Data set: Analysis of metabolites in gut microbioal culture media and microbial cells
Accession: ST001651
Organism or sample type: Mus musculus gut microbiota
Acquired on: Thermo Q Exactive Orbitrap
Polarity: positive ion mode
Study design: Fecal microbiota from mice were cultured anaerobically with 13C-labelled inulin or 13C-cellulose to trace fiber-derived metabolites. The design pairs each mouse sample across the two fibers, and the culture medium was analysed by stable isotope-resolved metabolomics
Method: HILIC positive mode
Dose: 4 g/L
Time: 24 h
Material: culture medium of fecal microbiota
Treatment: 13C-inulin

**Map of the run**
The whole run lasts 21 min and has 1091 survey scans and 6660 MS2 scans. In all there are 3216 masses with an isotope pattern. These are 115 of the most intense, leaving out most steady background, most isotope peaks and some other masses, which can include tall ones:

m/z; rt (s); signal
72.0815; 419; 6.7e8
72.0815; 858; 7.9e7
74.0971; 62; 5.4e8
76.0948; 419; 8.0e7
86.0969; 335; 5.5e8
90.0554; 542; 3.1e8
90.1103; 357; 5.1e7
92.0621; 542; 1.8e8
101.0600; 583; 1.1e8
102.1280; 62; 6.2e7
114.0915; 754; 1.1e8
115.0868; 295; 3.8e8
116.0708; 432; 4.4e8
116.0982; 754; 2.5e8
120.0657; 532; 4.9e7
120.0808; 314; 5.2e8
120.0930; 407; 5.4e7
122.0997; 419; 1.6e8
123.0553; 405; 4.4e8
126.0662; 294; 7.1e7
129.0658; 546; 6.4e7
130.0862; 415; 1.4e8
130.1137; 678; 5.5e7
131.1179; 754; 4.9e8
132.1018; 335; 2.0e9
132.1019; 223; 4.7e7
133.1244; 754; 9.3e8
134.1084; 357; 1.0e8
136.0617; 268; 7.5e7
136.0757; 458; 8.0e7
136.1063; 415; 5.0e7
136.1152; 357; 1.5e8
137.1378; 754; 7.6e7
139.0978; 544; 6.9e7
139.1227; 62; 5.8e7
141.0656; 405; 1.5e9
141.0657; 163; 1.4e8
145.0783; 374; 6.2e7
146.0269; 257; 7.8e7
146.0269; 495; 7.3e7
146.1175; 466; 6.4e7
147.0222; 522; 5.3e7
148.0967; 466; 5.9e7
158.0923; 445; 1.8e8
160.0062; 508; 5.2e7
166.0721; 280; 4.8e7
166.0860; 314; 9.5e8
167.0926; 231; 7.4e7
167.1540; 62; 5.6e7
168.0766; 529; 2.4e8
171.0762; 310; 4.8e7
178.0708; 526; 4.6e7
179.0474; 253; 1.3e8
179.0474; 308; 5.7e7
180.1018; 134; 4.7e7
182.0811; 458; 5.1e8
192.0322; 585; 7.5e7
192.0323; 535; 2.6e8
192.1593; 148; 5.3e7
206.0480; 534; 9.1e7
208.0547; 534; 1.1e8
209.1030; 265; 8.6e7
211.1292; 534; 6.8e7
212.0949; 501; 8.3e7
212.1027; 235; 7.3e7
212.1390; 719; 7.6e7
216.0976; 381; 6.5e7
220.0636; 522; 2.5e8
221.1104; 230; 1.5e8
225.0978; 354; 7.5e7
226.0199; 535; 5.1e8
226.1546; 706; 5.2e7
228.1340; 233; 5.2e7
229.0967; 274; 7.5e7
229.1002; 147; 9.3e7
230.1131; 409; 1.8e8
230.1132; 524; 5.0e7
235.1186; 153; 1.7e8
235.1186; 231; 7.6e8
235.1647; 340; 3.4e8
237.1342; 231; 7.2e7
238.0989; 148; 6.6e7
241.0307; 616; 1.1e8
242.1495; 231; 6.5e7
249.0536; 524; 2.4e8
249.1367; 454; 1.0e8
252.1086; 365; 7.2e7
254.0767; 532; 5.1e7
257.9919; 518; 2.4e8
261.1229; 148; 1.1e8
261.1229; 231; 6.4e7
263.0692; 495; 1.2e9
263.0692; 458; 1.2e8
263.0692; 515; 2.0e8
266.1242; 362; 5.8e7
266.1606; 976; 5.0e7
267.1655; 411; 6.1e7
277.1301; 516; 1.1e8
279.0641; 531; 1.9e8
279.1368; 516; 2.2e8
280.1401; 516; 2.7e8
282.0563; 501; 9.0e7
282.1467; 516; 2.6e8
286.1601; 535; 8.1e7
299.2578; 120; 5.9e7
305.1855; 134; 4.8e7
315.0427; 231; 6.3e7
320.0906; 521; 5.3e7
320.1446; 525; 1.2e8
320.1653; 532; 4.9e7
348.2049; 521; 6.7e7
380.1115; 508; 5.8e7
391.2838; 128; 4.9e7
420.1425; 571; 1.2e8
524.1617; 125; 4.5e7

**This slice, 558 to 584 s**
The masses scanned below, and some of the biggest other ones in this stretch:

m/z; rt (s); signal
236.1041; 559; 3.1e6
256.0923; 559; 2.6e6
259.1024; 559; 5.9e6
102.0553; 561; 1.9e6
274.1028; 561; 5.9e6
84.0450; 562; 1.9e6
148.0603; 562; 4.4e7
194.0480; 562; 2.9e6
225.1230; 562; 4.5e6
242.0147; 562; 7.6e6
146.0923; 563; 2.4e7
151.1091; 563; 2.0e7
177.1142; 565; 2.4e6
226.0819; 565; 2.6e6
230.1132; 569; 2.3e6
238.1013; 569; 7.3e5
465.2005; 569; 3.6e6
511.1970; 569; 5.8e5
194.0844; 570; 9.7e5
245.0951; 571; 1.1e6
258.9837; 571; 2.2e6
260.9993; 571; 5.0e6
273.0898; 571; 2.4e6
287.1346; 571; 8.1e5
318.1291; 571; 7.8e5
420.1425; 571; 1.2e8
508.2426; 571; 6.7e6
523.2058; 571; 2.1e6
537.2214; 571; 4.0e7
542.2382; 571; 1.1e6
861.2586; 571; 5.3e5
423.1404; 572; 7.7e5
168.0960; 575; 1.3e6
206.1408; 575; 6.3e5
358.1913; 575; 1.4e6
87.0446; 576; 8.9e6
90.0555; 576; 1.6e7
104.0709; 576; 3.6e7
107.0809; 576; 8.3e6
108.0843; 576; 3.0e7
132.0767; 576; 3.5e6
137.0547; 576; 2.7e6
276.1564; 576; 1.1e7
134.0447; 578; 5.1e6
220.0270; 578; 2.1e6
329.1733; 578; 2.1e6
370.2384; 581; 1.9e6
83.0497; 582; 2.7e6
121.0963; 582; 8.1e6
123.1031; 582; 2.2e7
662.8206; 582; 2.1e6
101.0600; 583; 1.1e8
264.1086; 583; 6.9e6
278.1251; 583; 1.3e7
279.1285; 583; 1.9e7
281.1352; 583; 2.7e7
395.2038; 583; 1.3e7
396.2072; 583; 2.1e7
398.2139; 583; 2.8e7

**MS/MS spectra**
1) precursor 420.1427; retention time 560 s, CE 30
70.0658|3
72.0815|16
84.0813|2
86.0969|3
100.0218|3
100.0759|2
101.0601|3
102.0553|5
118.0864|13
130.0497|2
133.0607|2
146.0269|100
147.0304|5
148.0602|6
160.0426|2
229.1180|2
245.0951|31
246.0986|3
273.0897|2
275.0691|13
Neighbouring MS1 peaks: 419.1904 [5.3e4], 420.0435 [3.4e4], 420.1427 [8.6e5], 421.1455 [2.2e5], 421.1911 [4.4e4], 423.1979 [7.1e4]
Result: Ion C16H26N3O8S+, likely [M+H]+ of C16H25N3O8S; structure open. Confidence 0.92. Likely class: Carboxylic acids and derivatives.
Annotated peaks: m/z 275.0691 C10H15N2O5S+; m/z 245.0951 C10H17N2O3S+; m/z 148.0602 C5H10NO4+; m/z 146.0269 C5H8NO2S+; m/z 118.0864 C5H12NO2+; m/z 102.0553 C4H8NO2+; m/z 72.0815 C4H10N+

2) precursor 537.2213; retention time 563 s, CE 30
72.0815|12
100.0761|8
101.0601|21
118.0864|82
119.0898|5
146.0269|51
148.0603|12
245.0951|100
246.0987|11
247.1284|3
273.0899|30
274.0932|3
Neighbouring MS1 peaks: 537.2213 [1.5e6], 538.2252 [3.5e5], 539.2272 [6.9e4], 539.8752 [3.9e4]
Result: Tentative formulas, best first: C21H37N4O10S+ 0.12. Low-mass fragments fit 118.0864 C5H12NO2+, 101.0601 C5H9O2+, 100.0761 C5H10NO+, 72.0815 C4H10N+.

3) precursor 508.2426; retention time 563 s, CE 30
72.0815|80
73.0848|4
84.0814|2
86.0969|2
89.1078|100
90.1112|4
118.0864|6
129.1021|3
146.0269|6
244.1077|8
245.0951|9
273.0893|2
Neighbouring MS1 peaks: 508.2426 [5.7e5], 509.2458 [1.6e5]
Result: Low-mass fragments fit 118.0864 C5H12NO2+, 89.1078 C4H13N2+, 72.0815 C4H10N+.

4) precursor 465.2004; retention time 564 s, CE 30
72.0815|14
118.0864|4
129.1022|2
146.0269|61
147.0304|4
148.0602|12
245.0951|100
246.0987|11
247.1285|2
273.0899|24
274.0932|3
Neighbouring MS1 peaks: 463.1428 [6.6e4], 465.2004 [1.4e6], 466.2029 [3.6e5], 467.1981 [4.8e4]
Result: Tentative formulas, best first: C18H33N4O8S+ 0.25. Low-mass fragments fit 72.0815 C4H10N+.

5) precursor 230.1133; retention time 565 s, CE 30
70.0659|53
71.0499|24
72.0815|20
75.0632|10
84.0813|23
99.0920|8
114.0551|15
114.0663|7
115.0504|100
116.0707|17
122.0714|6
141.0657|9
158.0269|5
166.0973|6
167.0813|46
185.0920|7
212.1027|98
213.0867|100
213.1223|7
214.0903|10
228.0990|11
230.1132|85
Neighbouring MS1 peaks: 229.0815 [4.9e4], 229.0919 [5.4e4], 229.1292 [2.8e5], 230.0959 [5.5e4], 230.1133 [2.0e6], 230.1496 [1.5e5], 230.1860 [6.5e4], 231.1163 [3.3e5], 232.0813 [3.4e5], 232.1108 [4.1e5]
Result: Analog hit: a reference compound | Cc1[nH]c(NCCCC(N)C(=O)O)nc1O | [M+H]+ | delta +0.9840 | +O -HN. Ion C9H16N3O4+, neutral C9H15N3O4. Treat the relationship as a lead only.
Annotated peaks: m/z 230.1132 C9H16N3O4+ precursor; m/z 213.0867 C9H13N2O4+ (loss of NH3); m/z 212.1027 C9H14N3O3+ (loss of H2O); m/z 185.0920 C8H13N2O3+ (loss of CH3NO); m/z 167.0813 C8H11N2O2+ (loss of CH5NO2); m/z 166.0973 C8H12N3O+ (loss of CH2O2 + H2O); m/z 116.0707 C5H10NO2+; m/z 115.0504 C4H7N2O2+; m/z 114.0663 C4H8N3O+; m/z 71.0499 C4H7O+; m/z 70.0659 C4H8N+

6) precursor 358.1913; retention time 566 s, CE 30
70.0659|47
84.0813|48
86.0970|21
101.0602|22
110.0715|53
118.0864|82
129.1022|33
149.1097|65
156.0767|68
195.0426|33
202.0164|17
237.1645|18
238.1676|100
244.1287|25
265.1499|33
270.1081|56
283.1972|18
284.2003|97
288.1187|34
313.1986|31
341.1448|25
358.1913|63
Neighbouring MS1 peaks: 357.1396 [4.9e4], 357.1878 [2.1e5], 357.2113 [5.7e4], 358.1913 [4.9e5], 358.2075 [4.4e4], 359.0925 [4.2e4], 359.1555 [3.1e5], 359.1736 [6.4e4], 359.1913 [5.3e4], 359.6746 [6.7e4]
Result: Low-mass fragments fit 156.0767 C6H10N3O2+, 129.1022 C6H13N2O+, 118.0864 C5H12NO2+, 110.0715 C5H8N3+, 101.0602 C5H9O2+, 86.0970 C5H12N+, 84.0813 C5H10N+.

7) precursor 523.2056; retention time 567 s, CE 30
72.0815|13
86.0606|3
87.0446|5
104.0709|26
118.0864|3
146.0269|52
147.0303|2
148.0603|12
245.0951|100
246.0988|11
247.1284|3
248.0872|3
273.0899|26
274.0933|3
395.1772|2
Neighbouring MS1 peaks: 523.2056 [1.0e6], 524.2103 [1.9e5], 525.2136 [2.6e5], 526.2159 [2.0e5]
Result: Low-mass fragments fit 104.0709 C4H10NO2+, 87.0446 C4H7O2+, 72.0815 C4H10N+.

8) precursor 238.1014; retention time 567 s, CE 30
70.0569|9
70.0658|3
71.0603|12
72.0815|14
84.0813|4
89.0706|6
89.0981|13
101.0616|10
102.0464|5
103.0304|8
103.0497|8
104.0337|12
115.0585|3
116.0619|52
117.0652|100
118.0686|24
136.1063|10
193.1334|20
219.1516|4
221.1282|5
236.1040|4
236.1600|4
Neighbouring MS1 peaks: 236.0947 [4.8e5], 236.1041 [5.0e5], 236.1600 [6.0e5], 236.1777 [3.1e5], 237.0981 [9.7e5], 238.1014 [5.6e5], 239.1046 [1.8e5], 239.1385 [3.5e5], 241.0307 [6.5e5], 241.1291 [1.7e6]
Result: Low-mass fragments fit 89.0706 C3H9N2O+, 72.0815 C4H10N+, 71.0603 C3H7N2+.

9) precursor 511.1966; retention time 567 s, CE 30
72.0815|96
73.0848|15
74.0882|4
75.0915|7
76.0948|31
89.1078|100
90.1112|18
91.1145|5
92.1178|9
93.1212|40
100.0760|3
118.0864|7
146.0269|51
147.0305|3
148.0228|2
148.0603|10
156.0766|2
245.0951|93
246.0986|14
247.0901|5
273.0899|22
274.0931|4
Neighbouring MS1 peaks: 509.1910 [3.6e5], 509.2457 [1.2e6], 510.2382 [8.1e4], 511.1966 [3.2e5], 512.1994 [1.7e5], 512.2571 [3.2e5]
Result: Low-mass fragments fit 118.0864 C5H12NO2+, 89.1078 C4H13N2+, 75.0915 C3H11N2+, 72.0815 C4H10N+.

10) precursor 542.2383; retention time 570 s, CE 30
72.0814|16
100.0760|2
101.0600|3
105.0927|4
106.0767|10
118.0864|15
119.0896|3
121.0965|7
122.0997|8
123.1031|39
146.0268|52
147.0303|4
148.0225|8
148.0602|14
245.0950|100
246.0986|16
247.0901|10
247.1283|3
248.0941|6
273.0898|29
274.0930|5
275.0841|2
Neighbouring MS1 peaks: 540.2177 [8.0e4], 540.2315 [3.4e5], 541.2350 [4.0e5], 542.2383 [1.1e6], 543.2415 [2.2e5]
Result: Low-mass fragments fit 118.0864 C5H12NO2+, 72.0814 C4H10N+.

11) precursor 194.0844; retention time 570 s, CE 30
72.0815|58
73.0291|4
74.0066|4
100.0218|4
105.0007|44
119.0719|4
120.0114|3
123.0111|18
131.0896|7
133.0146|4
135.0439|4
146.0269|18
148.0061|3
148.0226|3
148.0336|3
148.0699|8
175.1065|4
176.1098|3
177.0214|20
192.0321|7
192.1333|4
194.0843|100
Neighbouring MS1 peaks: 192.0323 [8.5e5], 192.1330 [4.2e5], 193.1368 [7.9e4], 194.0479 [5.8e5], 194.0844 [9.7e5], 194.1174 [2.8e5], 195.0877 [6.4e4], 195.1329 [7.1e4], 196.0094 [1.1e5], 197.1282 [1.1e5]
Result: Ion formula probably C7H16NO3S+. Another ion of the same compound would help confirm this. Confidence 0.76.
Annotated peaks: m/z 194.0843 C7H16NO3S+ precursor; m/z 146.0269 C5H8NO2S+; m/z 123.0111 C3H7O3S+ (loss of C4H9N); m/z 120.0114 C3H6NO2S+ (loss of C4H10O); m/z 105.0007 C3H5O2S+ (loss of C4H11NO); m/z 100.0218 C4H6NS+; m/z 74.0066 C2H4NS+; m/z 73.0291 C3H5O2+; m/z 72.0815 C4H10N+

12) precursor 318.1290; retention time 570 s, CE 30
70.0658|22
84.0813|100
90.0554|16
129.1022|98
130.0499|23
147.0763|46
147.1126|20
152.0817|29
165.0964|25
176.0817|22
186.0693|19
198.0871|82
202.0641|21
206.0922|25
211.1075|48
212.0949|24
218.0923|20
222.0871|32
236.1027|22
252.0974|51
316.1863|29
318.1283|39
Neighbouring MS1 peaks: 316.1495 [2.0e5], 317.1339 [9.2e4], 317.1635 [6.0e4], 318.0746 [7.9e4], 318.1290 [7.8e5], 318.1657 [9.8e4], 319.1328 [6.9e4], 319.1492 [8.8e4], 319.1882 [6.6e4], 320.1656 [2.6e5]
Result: Ion formula probably C12H20N3O7+. Confidence 0.61.
Annotated peaks: m/z 318.1283 C12H20N3O7+ precursor; m/z 252.0974 C11H14N3O4+; m/z 236.1027 C11H14N3O3+; m/z 222.0871 C10H12N3O3+; m/z 218.0923 C11H12N3O2+; m/z 211.1075 C10H15N2O3+; m/z 206.0922 C10H12N3O2+; m/z 198.0871 C8H12N3O3+; m/z 176.0817 C9H10N3O+; m/z 152.0817 C7H10N3O+; m/z 147.1126 C6H15N2O2+; m/z 147.0763 C5H11N2O3+; m/z 130.0499 C5H8NO3+; m/z 129.1022 C6H13N2O+; m/z 90.0554 C3H8NO2+; m/z 84.0813 C5H10N+; m/z 70.0658 C4H8N+

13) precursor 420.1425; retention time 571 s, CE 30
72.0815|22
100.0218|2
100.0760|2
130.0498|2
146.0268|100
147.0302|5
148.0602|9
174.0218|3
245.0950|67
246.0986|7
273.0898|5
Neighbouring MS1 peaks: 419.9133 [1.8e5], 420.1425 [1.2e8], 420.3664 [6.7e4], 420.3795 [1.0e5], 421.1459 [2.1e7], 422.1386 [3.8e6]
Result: Ion C16H26N3O8S+, likely [M+H]+ of C16H25N3O8S; structure open. Confidence 0.94.
Annotated peaks: m/z 273.0898 C11H17N2O4S+; m/z 245.0950 C10H17N2O3S+; m/z 148.0602 C5H10NO4+; m/z 146.0268 C5H8NO2S+; m/z 72.0815 C4H10N+

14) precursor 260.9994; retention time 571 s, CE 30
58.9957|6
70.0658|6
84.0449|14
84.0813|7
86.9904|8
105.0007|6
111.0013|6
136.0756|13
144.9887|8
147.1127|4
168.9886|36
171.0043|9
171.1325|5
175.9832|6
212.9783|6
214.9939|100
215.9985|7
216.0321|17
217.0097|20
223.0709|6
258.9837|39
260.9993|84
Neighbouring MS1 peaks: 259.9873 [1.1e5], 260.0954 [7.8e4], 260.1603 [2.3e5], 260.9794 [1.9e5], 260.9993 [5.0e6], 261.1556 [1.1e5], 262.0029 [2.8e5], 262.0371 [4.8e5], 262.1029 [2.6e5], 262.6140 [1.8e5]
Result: Tentative formulas, best first: C8H9N2O4S2+ 0.80. The first would be C8H8N2O4S2 as [M+H]+. Under C8H9N2O4S2+: peaks explained: 217.0097 C7H9N2O2S2+, 214.9939 C7H7N2O2S2+, 212.9783 C7H5N2O2S2+, 175.9832 C5H6NO2S2+, 171.0043 C6H7N2S2+, 168.9886 C6H5N2S2+, 144.9887 C4H5N2S2+, 111.0013 C4H3N2S+, 105.0007 C3H5O2S+, 86.9904 C3H3OS+, 84.0449 C4H6NO+, 58.9957 C2H3S+. Losses from the precursor: CO2 to 217.0097, CH2O2 to 214.9939.

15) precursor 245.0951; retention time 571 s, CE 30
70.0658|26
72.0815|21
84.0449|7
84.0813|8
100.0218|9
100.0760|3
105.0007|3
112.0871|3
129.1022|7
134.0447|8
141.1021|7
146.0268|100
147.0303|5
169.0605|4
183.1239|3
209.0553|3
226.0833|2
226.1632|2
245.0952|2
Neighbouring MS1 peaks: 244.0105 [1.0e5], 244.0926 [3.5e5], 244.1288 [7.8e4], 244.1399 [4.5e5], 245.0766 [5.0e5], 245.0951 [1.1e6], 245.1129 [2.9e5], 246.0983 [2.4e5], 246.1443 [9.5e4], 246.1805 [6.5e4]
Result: Ion formula probably C10H17N2O3S+. This spectrum alone may not be enough to confirm it. Confidence 0.84.
Candidates for C10H16N2O3S [M+H]+, with the chance of each: 36% Cyclo(L-Pro-OMet), C[S+]([O-])CCC1NC(=O)C2CCCN2C1=O; 64% something else
Annotated peaks: m/z 245.0952 C10H17N2O3S+ precursor; m/z 146.0268 C5H8NO2S+ (loss of C5H9NO); m/z 141.1021 C7H13N2O+; m/z 129.1022 C6H13N2O+; m/z 100.0218 C4H6NS+; m/z 84.0813 C5H10N+; m/z 84.0449 C4H6NO+; m/z 72.0815 C4H10N+; m/z 70.0658 C4H8N+

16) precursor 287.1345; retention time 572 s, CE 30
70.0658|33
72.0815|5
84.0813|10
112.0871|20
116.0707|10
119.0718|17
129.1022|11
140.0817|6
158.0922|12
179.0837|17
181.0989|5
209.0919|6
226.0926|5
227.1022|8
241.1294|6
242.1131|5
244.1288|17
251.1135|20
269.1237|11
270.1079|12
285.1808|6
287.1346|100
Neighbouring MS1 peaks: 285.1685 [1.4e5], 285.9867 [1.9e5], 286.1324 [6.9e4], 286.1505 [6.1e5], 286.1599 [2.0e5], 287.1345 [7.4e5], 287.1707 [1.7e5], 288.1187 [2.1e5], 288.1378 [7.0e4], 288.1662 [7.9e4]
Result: Ion C11H19N4O5+, likely [M+H]+ of C11H18N4O5; structure open. Confidence 0.84.
Annotated peaks: m/z 287.1346 C11H19N4O5+ precursor; m/z 270.1079 C11H16N3O5+ (loss of NH3); m/z 251.1135 C11H15N4O3+ (loss of 2 H2O); m/z 244.1288 C10H18N3O4+ (loss of HNCO); m/z 242.1131 C10H16N3O4+ (loss of CH3NO); m/z 241.1294 C10H17N4O3+ (loss of CH2O2); m/z 227.1022 C10H15N2O4+ (loss of CH4N2O); m/z 209.0919 C10H13N2O3+ (loss of CH6N2O2); m/z 158.0922 C6H12N3O2+; m/z 140.0817 C6H10N3O+; m/z 129.1022 C6H13N2O+; m/z 116.0707 C5H10NO2+; m/z 112.0871 C5H10N3+; m/z 84.0813 C5H10N+; m/z 72.0815 C4H10N+; m/z 70.0658 C4H8N+

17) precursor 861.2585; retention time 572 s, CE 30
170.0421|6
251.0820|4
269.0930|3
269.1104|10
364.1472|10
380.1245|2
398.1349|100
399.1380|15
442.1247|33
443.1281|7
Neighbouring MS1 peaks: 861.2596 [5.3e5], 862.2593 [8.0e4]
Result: This mass peaks at the same time as that of scan 1, and together they fit one molecule, C16H25N3O8S, as [M+H]+ there and [2M+Na]+ here. The ion is then C32H50N6NaO16S2+.

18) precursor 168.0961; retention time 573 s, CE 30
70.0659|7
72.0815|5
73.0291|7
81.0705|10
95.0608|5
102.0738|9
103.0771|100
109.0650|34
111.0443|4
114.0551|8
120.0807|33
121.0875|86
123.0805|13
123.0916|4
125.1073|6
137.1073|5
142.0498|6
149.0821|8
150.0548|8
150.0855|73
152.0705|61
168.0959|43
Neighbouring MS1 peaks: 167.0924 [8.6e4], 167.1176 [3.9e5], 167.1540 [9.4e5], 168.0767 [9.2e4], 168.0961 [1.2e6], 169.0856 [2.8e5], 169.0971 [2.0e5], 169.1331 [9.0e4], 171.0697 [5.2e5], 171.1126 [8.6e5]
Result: Losses from the precursor: H2O to 150.0855.

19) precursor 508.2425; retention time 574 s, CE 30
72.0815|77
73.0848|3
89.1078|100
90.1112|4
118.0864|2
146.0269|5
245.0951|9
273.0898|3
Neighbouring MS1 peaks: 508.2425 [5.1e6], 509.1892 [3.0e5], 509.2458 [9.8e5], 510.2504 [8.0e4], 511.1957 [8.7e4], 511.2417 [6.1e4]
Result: Low-mass fragments fit 89.1078 C4H13N2+, 72.0815 C4H10N+.

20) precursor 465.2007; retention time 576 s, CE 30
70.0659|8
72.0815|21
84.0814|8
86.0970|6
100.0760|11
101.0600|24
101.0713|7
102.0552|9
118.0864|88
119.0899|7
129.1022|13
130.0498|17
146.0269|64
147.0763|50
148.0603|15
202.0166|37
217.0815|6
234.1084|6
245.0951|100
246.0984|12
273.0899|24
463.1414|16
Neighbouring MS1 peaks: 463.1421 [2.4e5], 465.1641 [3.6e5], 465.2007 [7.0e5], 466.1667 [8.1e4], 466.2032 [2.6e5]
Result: Tentative formulas, best first: C18H33N4O8S+ 0.11. Low-mass fragments fit 147.0763 C5H11N2O3+, 130.0498 C5H8NO3+, 129.1022 C6H13N2O+, 118.0864 C5H12NO2+, 102.0552 C4H8NO2+, 101.0713 C4H9N2O+, 101.0600 C5H9O2+, 100.0760 C5H10NO+, 86.0970 C5H12N+, 84.0814 C5H10N+, 72.0815 C4H10N+, 70.0659 C4H8N+.

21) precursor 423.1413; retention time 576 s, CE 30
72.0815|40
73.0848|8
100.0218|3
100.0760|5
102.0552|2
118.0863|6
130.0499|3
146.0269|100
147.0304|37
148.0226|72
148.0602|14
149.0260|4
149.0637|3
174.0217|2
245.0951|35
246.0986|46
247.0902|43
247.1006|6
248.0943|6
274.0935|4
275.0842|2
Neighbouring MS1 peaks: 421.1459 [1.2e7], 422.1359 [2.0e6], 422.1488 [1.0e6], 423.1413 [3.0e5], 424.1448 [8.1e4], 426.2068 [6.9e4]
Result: Low-mass fragments fit 118.0863 C5H12NO2+, 72.0815 C4H10N+.

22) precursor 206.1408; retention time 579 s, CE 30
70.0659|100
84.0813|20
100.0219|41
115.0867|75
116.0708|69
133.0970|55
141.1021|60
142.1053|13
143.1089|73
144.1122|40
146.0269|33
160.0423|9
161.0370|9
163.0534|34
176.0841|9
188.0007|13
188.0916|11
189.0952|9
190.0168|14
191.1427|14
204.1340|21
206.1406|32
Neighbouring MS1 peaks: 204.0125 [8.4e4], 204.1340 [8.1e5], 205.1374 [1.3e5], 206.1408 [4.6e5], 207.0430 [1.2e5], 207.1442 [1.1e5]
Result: Ion C8H18N3O3+, likely [M+H]+ of C8H17N3O3; structure open. The selected precursor is its M+2 isotope peak. Confidence 0.71.

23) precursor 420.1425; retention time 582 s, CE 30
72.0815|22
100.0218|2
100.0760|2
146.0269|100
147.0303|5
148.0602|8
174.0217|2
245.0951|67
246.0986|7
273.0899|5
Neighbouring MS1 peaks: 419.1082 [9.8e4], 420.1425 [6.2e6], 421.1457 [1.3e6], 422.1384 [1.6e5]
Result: Ion C16H26N3O8S+, likely [M+H]+ of C16H25N3O8S; structure open. Confidence 0.94. Likely class: Carboxylic acids and derivatives.
Annotated peaks: m/z 273.0899 C11H17N2O4S+; m/z 245.0951 C10H17N2O3S+; m/z 148.0602 C5H10NO4+; m/z 146.0269 C5H8NO2S+; m/z 72.0815 C4H10N+

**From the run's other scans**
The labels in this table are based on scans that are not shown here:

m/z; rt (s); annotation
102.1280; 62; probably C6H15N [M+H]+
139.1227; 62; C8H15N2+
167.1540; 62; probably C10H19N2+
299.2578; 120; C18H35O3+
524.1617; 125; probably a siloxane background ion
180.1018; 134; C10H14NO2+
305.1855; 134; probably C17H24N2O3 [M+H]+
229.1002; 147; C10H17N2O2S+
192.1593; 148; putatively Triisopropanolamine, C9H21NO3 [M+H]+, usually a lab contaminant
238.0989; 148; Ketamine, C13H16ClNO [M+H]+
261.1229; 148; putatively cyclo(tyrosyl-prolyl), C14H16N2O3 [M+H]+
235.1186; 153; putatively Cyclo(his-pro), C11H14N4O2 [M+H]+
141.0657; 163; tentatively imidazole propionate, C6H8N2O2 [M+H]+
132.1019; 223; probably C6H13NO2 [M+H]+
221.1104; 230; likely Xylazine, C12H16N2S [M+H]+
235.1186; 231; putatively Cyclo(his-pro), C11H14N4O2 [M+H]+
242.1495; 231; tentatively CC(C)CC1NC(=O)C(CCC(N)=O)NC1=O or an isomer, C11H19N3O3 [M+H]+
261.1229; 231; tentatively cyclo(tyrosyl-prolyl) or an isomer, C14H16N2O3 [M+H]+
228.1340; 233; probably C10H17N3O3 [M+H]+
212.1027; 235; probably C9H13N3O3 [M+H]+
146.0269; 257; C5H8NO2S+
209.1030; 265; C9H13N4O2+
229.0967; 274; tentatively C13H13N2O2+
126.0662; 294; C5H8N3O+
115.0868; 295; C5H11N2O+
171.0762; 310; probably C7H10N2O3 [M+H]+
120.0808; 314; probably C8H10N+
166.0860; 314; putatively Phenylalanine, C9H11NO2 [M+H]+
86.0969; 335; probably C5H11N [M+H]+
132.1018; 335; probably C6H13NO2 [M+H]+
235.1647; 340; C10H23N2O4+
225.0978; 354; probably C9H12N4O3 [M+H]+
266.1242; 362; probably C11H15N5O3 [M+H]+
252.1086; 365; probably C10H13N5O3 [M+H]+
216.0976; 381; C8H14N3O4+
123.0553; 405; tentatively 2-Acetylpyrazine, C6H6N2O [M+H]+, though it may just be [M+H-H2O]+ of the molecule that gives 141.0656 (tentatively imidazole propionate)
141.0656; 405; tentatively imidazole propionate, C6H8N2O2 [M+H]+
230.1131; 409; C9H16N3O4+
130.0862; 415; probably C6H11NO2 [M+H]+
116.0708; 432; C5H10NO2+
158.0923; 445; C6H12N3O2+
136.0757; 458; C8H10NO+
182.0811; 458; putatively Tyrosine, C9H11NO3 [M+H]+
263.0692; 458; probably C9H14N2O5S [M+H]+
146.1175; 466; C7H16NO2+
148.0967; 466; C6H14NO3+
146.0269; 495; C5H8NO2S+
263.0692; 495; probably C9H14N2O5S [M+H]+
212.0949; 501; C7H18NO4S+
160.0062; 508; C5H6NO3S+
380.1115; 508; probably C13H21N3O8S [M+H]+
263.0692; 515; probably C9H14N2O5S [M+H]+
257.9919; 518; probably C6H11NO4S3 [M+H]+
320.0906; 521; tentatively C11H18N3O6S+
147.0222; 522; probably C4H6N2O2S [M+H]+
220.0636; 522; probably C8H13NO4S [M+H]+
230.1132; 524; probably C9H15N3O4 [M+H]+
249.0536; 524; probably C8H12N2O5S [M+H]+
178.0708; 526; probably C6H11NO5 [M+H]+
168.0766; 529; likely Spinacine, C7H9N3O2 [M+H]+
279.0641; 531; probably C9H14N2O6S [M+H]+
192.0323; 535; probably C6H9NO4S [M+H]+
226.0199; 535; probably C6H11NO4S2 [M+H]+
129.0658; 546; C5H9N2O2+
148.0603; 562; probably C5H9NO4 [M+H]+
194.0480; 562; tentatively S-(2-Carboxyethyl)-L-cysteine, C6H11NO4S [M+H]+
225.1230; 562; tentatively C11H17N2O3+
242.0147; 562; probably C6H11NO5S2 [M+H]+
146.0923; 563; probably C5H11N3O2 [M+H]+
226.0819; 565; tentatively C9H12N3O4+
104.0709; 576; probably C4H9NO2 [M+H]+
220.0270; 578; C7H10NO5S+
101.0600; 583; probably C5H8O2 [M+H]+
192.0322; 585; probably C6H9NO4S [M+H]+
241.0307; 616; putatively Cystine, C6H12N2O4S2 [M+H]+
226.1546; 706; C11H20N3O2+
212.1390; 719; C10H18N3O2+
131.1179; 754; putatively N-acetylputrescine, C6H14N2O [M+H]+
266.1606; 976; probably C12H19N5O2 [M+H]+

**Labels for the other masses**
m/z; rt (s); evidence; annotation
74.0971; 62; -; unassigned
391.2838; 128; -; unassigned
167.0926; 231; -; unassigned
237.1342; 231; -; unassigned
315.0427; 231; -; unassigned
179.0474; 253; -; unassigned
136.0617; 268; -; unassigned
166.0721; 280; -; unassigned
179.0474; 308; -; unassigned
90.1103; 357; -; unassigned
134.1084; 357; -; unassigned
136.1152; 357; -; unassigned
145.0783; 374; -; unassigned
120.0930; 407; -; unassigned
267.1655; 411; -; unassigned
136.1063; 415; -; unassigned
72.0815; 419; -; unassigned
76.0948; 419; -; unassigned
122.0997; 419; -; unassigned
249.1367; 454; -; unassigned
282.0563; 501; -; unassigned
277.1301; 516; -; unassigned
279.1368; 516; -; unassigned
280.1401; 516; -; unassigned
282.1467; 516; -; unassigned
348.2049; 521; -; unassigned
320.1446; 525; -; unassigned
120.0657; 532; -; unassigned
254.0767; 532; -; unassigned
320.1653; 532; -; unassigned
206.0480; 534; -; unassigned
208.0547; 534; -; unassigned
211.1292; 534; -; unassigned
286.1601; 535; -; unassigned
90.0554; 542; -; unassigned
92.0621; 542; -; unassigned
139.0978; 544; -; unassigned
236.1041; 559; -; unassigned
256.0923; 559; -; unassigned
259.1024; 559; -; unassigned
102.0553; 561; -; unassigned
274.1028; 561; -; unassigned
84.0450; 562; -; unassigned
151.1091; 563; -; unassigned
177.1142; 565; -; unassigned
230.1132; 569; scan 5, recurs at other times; probably C9H15N3O4 [M+H]+ (perhaps background, or a peak's tail)
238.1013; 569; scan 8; unassigned
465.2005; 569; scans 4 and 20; unassigned
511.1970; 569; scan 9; unassigned
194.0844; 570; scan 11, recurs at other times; tentatively C7H16NO3S+ (perhaps background, or a peak's tail)
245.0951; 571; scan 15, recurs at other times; tentatively C10H17N2O3S+ (perhaps background, or a peak's tail)
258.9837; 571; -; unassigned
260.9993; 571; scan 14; unassigned
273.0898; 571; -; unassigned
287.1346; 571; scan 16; probably C11H18N4O5 [M+H]+
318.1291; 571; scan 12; tentatively C12H20N3O7+
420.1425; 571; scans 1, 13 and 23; probably C16H25N3O8S [M+H]+
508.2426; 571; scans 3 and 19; unassigned
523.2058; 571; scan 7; unassigned
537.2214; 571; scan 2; unassigned
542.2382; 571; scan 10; unassigned
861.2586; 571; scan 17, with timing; probably [2M+Na]+ of the molecule that gives 420.1425 (C16H25N3O8S)
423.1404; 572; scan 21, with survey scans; probably an isotope peak of 420.1425
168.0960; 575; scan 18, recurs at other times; unassigned (perhaps background, or a peak's tail)
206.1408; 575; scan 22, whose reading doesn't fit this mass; unassigned
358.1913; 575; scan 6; unassigned
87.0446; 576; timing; probably [M+H-NH3]+ of the molecule that gives 104.0709 (C4H9NO2)
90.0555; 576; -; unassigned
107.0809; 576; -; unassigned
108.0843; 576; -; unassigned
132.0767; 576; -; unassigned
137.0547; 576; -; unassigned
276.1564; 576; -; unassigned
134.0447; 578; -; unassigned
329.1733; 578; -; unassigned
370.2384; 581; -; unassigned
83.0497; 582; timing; probably [M+H-H2O]+ of the molecule that gives 101.0600 (C5H8O2)
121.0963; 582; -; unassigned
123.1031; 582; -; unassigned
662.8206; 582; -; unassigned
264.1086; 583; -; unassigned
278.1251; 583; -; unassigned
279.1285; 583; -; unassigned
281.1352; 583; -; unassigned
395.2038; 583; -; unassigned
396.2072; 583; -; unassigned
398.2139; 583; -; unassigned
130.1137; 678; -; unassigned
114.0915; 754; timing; probably [M+H-NH3]+ of the molecule that gives 131.1179 (putatively N-acetylputrescine)
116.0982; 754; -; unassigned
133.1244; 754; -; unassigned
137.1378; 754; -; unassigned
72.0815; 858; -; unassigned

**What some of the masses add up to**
- At 571 s, 2 masses probably come from one molecule, C16H25N3O8S: 420.1425 [M+H]+ and 861.2586 [2M+Na]+.
- At 576 s, 2 masses probably come from one molecule, C4H9NO2: 104.0709 [M+H]+ and 87.0446 [M+H-NH3]+.
- At 583 s, 2 masses probably come from one molecule, C5H8O2: 101.0600 [M+H]+ and 83.0497 [M+H-H2O]+.
- At 754 s, 2 masses probably come from one molecule, putatively N-acetylputrescine (C6H14N2O): 131.1179 [M+H]+ and 114.0915 [M+H-NH3]+.